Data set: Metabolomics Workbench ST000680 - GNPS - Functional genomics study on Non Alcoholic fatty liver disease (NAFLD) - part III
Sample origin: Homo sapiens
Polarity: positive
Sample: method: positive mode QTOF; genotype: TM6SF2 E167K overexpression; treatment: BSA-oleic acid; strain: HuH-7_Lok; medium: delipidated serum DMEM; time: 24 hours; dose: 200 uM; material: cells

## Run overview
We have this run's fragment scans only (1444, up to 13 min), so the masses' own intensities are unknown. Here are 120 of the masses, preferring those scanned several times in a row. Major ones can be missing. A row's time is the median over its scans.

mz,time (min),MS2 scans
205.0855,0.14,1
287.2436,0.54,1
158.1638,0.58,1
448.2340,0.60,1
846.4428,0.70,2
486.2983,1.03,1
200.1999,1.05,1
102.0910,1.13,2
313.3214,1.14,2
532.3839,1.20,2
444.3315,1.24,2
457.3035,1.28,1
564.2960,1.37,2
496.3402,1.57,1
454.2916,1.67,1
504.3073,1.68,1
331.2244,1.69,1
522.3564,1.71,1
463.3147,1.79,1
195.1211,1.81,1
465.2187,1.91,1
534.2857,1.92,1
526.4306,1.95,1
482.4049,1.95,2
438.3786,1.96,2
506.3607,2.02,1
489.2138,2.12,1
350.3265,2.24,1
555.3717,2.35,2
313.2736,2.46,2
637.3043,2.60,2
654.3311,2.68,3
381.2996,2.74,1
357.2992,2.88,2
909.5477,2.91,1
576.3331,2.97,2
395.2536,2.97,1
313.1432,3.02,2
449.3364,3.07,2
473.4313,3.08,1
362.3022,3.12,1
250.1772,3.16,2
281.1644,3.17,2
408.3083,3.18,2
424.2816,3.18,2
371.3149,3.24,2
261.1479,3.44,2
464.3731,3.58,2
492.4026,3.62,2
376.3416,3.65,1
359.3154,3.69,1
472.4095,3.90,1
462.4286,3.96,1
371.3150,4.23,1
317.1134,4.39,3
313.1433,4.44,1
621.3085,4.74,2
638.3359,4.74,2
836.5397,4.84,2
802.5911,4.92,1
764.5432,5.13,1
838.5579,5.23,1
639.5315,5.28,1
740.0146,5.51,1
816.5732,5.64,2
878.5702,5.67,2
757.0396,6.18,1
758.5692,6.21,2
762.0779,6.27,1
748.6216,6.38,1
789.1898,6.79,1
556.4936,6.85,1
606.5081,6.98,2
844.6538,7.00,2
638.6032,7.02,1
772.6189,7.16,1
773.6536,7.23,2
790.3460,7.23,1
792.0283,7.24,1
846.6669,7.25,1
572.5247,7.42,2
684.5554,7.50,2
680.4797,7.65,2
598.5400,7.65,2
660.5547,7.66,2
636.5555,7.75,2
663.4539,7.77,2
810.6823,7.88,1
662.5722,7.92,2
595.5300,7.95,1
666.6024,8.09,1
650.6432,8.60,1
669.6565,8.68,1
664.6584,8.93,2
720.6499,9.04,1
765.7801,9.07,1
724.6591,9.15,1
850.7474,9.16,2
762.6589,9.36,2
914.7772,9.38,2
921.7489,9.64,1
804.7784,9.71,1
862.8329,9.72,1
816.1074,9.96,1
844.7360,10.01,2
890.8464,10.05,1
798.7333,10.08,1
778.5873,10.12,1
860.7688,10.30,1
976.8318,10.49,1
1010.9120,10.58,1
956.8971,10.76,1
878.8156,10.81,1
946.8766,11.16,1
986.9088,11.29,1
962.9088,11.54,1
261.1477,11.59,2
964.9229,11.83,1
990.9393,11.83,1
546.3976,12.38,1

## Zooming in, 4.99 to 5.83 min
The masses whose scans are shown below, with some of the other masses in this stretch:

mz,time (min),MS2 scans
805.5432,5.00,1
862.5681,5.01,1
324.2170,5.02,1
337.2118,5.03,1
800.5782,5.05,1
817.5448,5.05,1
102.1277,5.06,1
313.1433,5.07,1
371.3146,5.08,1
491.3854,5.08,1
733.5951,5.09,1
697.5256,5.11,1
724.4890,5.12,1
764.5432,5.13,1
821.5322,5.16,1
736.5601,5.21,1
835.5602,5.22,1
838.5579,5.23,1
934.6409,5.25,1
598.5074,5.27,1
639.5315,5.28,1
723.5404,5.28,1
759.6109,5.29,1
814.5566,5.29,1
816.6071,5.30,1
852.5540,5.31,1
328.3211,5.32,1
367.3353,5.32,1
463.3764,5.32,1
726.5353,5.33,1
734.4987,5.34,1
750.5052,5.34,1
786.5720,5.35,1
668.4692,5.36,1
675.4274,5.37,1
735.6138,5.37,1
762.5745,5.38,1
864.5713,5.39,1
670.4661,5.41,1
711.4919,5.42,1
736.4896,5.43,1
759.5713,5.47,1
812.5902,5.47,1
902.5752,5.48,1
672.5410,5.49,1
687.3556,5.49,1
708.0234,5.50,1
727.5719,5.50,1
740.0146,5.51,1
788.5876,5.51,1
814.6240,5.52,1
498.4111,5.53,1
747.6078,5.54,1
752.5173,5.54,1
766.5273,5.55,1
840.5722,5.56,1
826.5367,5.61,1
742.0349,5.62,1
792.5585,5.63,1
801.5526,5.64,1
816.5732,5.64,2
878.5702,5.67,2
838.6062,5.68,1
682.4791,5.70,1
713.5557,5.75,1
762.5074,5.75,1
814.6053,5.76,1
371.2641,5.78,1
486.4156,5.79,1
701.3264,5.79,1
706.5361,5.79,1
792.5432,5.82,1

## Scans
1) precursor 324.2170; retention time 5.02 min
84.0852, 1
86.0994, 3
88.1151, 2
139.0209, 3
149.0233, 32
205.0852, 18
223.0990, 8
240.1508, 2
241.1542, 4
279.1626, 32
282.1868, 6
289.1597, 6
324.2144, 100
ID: Ion formula probably C18H30NO4+. This spectrum alone may not be enough to confirm it.

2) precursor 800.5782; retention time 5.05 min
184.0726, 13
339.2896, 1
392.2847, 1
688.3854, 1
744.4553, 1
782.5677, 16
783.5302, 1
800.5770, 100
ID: Tentatively the lipid PC 36:3;O (C44H82NO9P, [M+H]+).
Peak formulas, by exact mass: m/z 800.5770 C44H83NO9P+ precursor; m/z 782.5677 C44H81NO8P+; m/z 339.2896 C21H39O3+; m/z 184.0726 C5H15NO4P+

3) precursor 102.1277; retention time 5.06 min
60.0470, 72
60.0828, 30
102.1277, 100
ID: Ion formula probably C6H16N+.

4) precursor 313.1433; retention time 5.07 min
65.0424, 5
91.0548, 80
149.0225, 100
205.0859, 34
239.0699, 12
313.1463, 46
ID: Likely Benzyl butyl phthalate, CCCCOC(=O)c1ccccc1C(=O)OCc1ccccc1 or a close isomer (C19H20O4, [M+H]+). Likely class: Benzene and substituted derivatives.
Ranked candidates for C19H20O4 [M+H]+: Benzyl butyl phthalate, CCCCOC(=O)c1ccccc1C(=O)OCc1ccccc1, p=45%; not listed, p=55%
Peak formulas, by exact mass: m/z 313.1463 C19H21O4+ precursor; m/z 239.0699 C15H11O3+; m/z 205.0859 C12H13O3+; m/z 149.0225 C8H5O3+; m/z 91.0548 C7H7+

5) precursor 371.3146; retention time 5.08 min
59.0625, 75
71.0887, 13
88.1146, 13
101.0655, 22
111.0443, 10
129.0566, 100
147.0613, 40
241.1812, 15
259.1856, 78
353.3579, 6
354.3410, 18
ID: Composition C22H43O4+; not identified further. A better scan would help confirm this.

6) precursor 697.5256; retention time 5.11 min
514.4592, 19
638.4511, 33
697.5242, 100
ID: Lipid SM 32:1;O2 (C37H75N2O6P, [M+Na]+); chains and positions are not fixed.
Peak formulas, by exact mass: m/z 697.5242 C37H75N2NaO6P+ precursor; m/z 638.4511 C34H66NNaO6P+

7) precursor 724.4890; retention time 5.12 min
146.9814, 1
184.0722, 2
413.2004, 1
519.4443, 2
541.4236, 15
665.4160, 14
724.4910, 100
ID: Likely formula C38H72NO8P ([M+Na]+, ion C38H72NNaO8P+). Likely class: Glycerophospholipids.
Peak formulas, by exact mass: m/z 724.4910 C38H72NNaO8P+ precursor; m/z 665.4160 C35H63NaO8P+; m/z 146.9814 C2H5NaO4P+

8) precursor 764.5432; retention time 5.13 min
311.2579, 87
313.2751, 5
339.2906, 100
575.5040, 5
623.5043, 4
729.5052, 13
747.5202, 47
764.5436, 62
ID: Ion formula probably C40H79NO10P+.
Peak formulas, by exact mass: m/z 764.5436 C40H79NO10P+ precursor; m/z 747.5202 C40H76O10P+; m/z 729.5052 C40H74O9P+; m/z 575.5040 C37H67O4+; m/z 339.2906 C21H39O3+; m/z 313.2751 C19H37O3+; m/z 311.2579 C19H35O3+

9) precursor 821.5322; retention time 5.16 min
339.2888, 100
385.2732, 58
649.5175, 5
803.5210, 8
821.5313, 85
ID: Ion formula probably C46H78O10P+.
Peak formulas, by exact mass: m/z 821.5313 C46H78O10P+ precursor; m/z 803.5210 C46H76O9P+; m/z 339.2888 C21H39O3+

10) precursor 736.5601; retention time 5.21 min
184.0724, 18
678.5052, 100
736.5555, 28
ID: Ion formula probably C44H71N7NaO+. A better scan would help confirm this.
Peak formulas, by exact mass: m/z 736.5555 C44H71N7NaO+ precursor; m/z 678.5052 C42H65N5NaO+

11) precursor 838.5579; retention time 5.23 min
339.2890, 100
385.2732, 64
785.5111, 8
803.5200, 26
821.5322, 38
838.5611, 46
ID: Ion formula probably C46H81NO10P+.
Peak formulas, by exact mass: m/z 838.5611 C46H81NO10P+ precursor; m/z 821.5322 C46H78O10P+; m/z 803.5200 C46H76O9P+; m/z 785.5111 C46H74O8P+; m/z 339.2890 C21H39O3+

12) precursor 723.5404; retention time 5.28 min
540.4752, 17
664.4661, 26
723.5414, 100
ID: Tentatively the lipid SM 34:2;O2 (C39H77N2O6P, [M+Na]+).
Peak formulas, by exact mass: m/z 723.5414 C39H77N2NaO6P+ precursor; m/z 664.4661 C36H68NNaO6P+

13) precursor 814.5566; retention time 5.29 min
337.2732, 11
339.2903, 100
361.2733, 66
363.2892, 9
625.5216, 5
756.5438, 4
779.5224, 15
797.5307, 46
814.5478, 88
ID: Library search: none. No formula scored well. Neutral losses: NH3 to 797.5307, H2O + NH3 to 779.5224.

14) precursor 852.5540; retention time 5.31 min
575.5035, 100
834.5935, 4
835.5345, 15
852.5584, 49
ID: PI 34:2, C43H79O13P, [M+NH4]+; phosphatidylinositol by its class-specific fragments. Only the total of carbons and double bonds is known.
Peak formulas, by exact mass: m/z 852.5584 C43H83NO13P+ precursor; m/z 835.5345 C43H80O13P+; m/z 575.5035 C37H67O4+

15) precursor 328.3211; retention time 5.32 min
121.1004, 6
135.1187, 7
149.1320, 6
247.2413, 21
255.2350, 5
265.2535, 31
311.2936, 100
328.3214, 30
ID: Likely the lipid FA 18:1 ethyl ester (C20H38O2, [M+NH4]+).
Peak formulas, by exact mass: m/z 328.3214 C20H42NO2+ precursor; m/z 311.2936 C20H39O2+; m/z 265.2535 C18H33O+; m/z 247.2413 C18H31+; m/z 149.1320 C11H17+; m/z 121.1004 C9H13+

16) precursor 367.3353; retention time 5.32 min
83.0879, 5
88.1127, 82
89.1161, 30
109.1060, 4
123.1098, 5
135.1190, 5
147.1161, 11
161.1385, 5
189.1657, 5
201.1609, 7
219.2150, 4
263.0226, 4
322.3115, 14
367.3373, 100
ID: Ion formula probably C27H43+. This ion alone may not settle the call.

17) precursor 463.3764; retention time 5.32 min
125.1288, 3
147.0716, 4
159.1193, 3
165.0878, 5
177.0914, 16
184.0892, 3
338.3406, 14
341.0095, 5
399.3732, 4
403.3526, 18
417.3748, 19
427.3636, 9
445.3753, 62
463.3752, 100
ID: Ion formula probably C29H51O4+. A better scan would help confirm this.

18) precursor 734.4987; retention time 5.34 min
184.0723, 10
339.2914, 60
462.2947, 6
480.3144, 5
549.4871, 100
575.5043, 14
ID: PS 32:1, C38H72NO10P, [M+H]+; phosphatidylserine by its class-specific fragments.
Peak formulas, by exact mass: m/z 575.5043 C37H67O4+; m/z 549.4871 C35H65O4+; m/z 462.2947 C23H45NO6P+

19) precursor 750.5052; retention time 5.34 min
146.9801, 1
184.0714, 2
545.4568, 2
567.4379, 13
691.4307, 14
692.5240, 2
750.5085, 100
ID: Likely formula C40H74NO8P ([M+Na]+, ion C40H74NNaO8P+).
Peak formulas, by exact mass: m/z 750.5085 C40H74NNaO8P+ precursor; m/z 691.4307 C37H65NaO8P+

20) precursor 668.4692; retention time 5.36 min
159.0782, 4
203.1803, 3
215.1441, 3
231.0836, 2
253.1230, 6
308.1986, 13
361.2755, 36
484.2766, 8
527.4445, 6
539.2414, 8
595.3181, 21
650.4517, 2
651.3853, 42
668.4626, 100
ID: Composition C37H67NO7P+; not identified further.

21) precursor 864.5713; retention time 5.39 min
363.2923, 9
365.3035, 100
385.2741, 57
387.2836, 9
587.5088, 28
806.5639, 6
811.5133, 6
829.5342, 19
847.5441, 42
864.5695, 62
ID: Composition C48H83NO10P+; not identified further.
Peak formulas, by exact mass: m/z 864.5695 C48H83NO10P+ precursor; m/z 847.5441 C48H80O10P+; m/z 829.5342 C48H78O9P+; m/z 806.5639 C46H81NO8P+; m/z 385.2741 C25H37O3+; m/z 365.3035 C23H41O3+

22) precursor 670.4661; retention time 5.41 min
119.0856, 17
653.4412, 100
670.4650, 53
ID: Likely formula C40H60O7 ([M+NH4]+, ion C40H64NO7+).
Peak formulas, by exact mass: m/z 670.4650 C40H64NO7+ precursor; m/z 653.4412 C40H61O7+; m/z 119.0856 C9H11+

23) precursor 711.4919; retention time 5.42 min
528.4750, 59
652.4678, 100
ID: Ion formula probably C42H67N2O7+. This ion alone may not settle the call.
Peak formulas, by exact mass: m/z 652.4678 C41H64O6+•; m/z 528.4750 C35H62NO2+

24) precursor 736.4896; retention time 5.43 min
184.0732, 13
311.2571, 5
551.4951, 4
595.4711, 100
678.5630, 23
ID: Composition C41H71NO8P+; not identified further. Likely class: Glycerophospholipids.
Peak formulas, by exact mass: m/z 595.4711 C39H63O4+; m/z 311.2571 C19H35O3+; m/z 184.0732 C5H15NO4P+

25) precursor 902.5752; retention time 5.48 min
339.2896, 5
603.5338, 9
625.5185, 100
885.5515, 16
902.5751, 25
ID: Likely formula C47H81O13P ([M+NH4]+, ion C47H85NO13P+). Likely class: Glycerophospholipids.
Peak formulas, by exact mass: m/z 902.5751 C47H85NO13P+ precursor; m/z 885.5515 C47H82O13P+; m/z 603.5338 C39H71O4+; m/z 339.2896 C21H39O3+

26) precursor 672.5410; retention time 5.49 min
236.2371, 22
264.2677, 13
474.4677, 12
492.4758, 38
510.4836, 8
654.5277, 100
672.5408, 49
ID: Likely the lipid HexCer 32:1;O2 (C38H73NO8, [M+H]+).
Peak formulas, by exact mass: m/z 672.5408 C38H74NO8+ precursor; m/z 654.5277 C38H72NO7+; m/z 492.4758 C32H62NO2+; m/z 474.4677 C32H60NO+; m/z 264.2677 C18H34N+; m/z 236.2371 C16H30N+

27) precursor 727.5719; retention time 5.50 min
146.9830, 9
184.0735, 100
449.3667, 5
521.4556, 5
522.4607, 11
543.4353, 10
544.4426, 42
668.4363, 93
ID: Ion formula probably C41H80N2O6P+. A better scan would help confirm this.

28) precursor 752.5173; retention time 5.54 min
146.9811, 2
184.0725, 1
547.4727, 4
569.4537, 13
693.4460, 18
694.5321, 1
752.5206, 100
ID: Likely formula C40H76NO8P ([M+Na]+, ion C40H76NNaO8P+). Likely class: Glycerophospholipids.
Peak formulas, by exact mass: m/z 752.5206 C40H76NNaO8P+ precursor; m/z 693.4460 C37H67NaO8P+; m/z 146.9811 C2H5NaO4P+

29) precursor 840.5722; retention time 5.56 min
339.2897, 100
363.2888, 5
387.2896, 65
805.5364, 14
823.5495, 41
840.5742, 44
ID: Likely formula C46H79O10P ([M+NH4]+, ion C46H83NO10P+). Likely class: Glycerophospholipids.
Peak formulas, by exact mass: m/z 840.5742 C46H83NO10P+ precursor; m/z 823.5495 C46H80O10P+; m/z 805.5364 C46H78O9P+; m/z 387.2896 C25H39O3+; m/z 363.2888 C23H39O3+; m/z 339.2897 C21H39O3+

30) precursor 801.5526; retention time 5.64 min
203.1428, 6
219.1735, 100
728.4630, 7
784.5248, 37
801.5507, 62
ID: Tentatively Irganox 3114, CC(C)(C)c1cc(Cn2c(=O)n(Cc3cc(C(C)(C)C)c(O)c(C(C)(C)C)c3)c(=O)n(Cc3cc(C(C)(C)C)c(O)c(C(C)(C)C)c3)c2=O)cc(C(C)(C)C)c1O (C48H69N3O6, [M+NH4]+). Likely class: Benzene and substituted derivatives.
Ranked candidates for C48H69N3O6 [M+NH4]+: Irganox 3114, CC(C)(C)c1cc(Cn2c(=O)n(Cc3cc(C(C)(C)C)c(O)c(C(C)(C)C)c3)c(=O)n(Cc3cc(C(C)(C)C)c(O)c(C(C)(C)C)c3)c2=O)cc(C(C)(C)C)c1O, p=66%; not listed, p=34%
Peak formulas, by exact mass: m/z 801.5507 C48H73N4O6+ precursor; m/z 784.5248 C48H70N3O6+; m/z 728.4630 C44H62N3O6+; m/z 219.1735 C15H23O+; m/z 203.1428 C14H19O+

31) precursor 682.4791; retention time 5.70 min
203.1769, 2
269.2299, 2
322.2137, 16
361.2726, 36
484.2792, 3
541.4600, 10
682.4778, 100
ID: Ion formula probably C38H69NO7P+.
Peak formulas, by exact mass: m/z 682.4778 C38H69NO7P+ precursor; m/z 541.4600 C36H61O3+; m/z 484.2792 C25H43NO6P+; m/z 361.2726 C23H37O3+; m/z 322.2137 C15H33NO4P+

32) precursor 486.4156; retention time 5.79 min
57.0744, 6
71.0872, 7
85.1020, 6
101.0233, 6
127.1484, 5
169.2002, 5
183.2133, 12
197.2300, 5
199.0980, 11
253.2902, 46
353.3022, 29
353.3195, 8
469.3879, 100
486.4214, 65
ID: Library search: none. Tentative formulas, best first: C28H56NO5+ 0.91. If right, neutral C28H52O5, [M+NH4]+. If C28H56NO5+: peaks explained: 469.3879 C28H53O5+, 353.3195 C26H41+, 253.2902 C18H37+, 127.1484 C9H19+, 101.0233 C4H5O3+, 85.1020 C6H13+. Neutral losses: NH3 to 469.3879.

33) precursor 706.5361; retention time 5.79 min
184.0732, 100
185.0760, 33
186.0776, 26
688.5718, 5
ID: [M+H]+ of PC 30:0, C38H76NO8P (rule-based lipid annotation). Only the total of carbons and double bonds is known.
Peak formulas, by exact mass: m/z 184.0732 C5H15NO4P+

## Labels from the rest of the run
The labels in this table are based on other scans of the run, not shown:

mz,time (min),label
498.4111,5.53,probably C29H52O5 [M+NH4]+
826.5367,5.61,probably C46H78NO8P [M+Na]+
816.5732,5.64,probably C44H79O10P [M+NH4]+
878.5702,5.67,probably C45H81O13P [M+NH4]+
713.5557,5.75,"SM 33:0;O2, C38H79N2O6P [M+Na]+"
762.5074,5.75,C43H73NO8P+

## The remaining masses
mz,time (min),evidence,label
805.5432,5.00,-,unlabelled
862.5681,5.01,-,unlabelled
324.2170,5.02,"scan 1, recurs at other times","tentatively C18H30NO4+ (perhaps background, or a peak's tail)"
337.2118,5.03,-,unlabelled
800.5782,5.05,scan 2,"tentatively PC 36:3;O, C44H82NO9P [M+H]+"
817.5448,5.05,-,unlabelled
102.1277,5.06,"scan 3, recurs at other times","tentatively C6H16N+ (perhaps background, or a peak's tail)"
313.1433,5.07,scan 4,"likely Benzyl butyl phthalate or an isomer, C19H20O4 [M+H]+, usually a lab contaminant"
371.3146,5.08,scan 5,probably C22H43O4+
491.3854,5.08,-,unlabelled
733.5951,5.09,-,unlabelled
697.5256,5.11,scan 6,"SM 32:1;O2, C37H75N2O6P [M+Na]+"
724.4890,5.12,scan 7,probably C38H72NO8P [M+Na]+
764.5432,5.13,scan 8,tentatively C40H79NO10P+
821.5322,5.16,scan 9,tentatively C46H78O10P+
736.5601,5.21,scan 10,tentatively C44H71N7NaO+
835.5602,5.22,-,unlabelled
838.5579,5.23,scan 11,tentatively C46H81NO10P+
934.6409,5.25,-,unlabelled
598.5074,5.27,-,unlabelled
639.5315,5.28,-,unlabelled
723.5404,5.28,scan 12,"tentatively SM 34:2;O2, C39H77N2O6P [M+Na]+"
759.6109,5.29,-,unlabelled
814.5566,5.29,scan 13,unlabelled
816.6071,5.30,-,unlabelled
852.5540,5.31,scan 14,"PI 34:2, C43H79O13P [M+NH4]+"
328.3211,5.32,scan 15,"likely FA 18:1 ethyl ester, C20H38O2 [M+NH4]+"
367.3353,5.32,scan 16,tentatively C27H43+
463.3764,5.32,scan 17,tentatively C29H51O4+
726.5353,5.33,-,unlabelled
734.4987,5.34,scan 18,"PS 32:1, C38H72NO10P [M+H]+"
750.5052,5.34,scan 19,probably C40H74NO8P [M+Na]+
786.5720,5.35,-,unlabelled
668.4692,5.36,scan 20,probably C37H67NO7P+
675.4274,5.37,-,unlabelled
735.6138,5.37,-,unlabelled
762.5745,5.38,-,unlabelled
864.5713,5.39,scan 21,C48H83NO10P+
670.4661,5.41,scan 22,probably C40H60O7 [M+NH4]+
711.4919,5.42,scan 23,tentatively C42H67N2O7+
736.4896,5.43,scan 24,C41H71NO8P+
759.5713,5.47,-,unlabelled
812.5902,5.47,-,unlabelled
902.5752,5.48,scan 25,probably C47H81O13P [M+NH4]+
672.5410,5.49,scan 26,"likely HexCer 32:1;O2, C38H73NO8 [M+H]+"
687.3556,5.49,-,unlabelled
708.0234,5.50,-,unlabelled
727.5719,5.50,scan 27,tentatively C41H80N2O6P+
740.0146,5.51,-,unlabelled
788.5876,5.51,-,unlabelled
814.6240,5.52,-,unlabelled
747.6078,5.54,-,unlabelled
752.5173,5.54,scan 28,probably C40H76NO8P [M+Na]+
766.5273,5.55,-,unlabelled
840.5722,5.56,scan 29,probably C46H79O10P [M+NH4]+
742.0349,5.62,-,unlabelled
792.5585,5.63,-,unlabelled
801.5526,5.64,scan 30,"tentatively Irganox 3114, C48H69N3O6 [M+NH4]+, usually a lab contaminant"
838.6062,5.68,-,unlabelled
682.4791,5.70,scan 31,tentatively C38H69NO7P+
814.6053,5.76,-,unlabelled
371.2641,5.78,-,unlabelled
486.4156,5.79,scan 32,unlabelled
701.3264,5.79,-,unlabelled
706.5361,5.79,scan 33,"PC 30:0, C38H76NO8P [M+H]+"
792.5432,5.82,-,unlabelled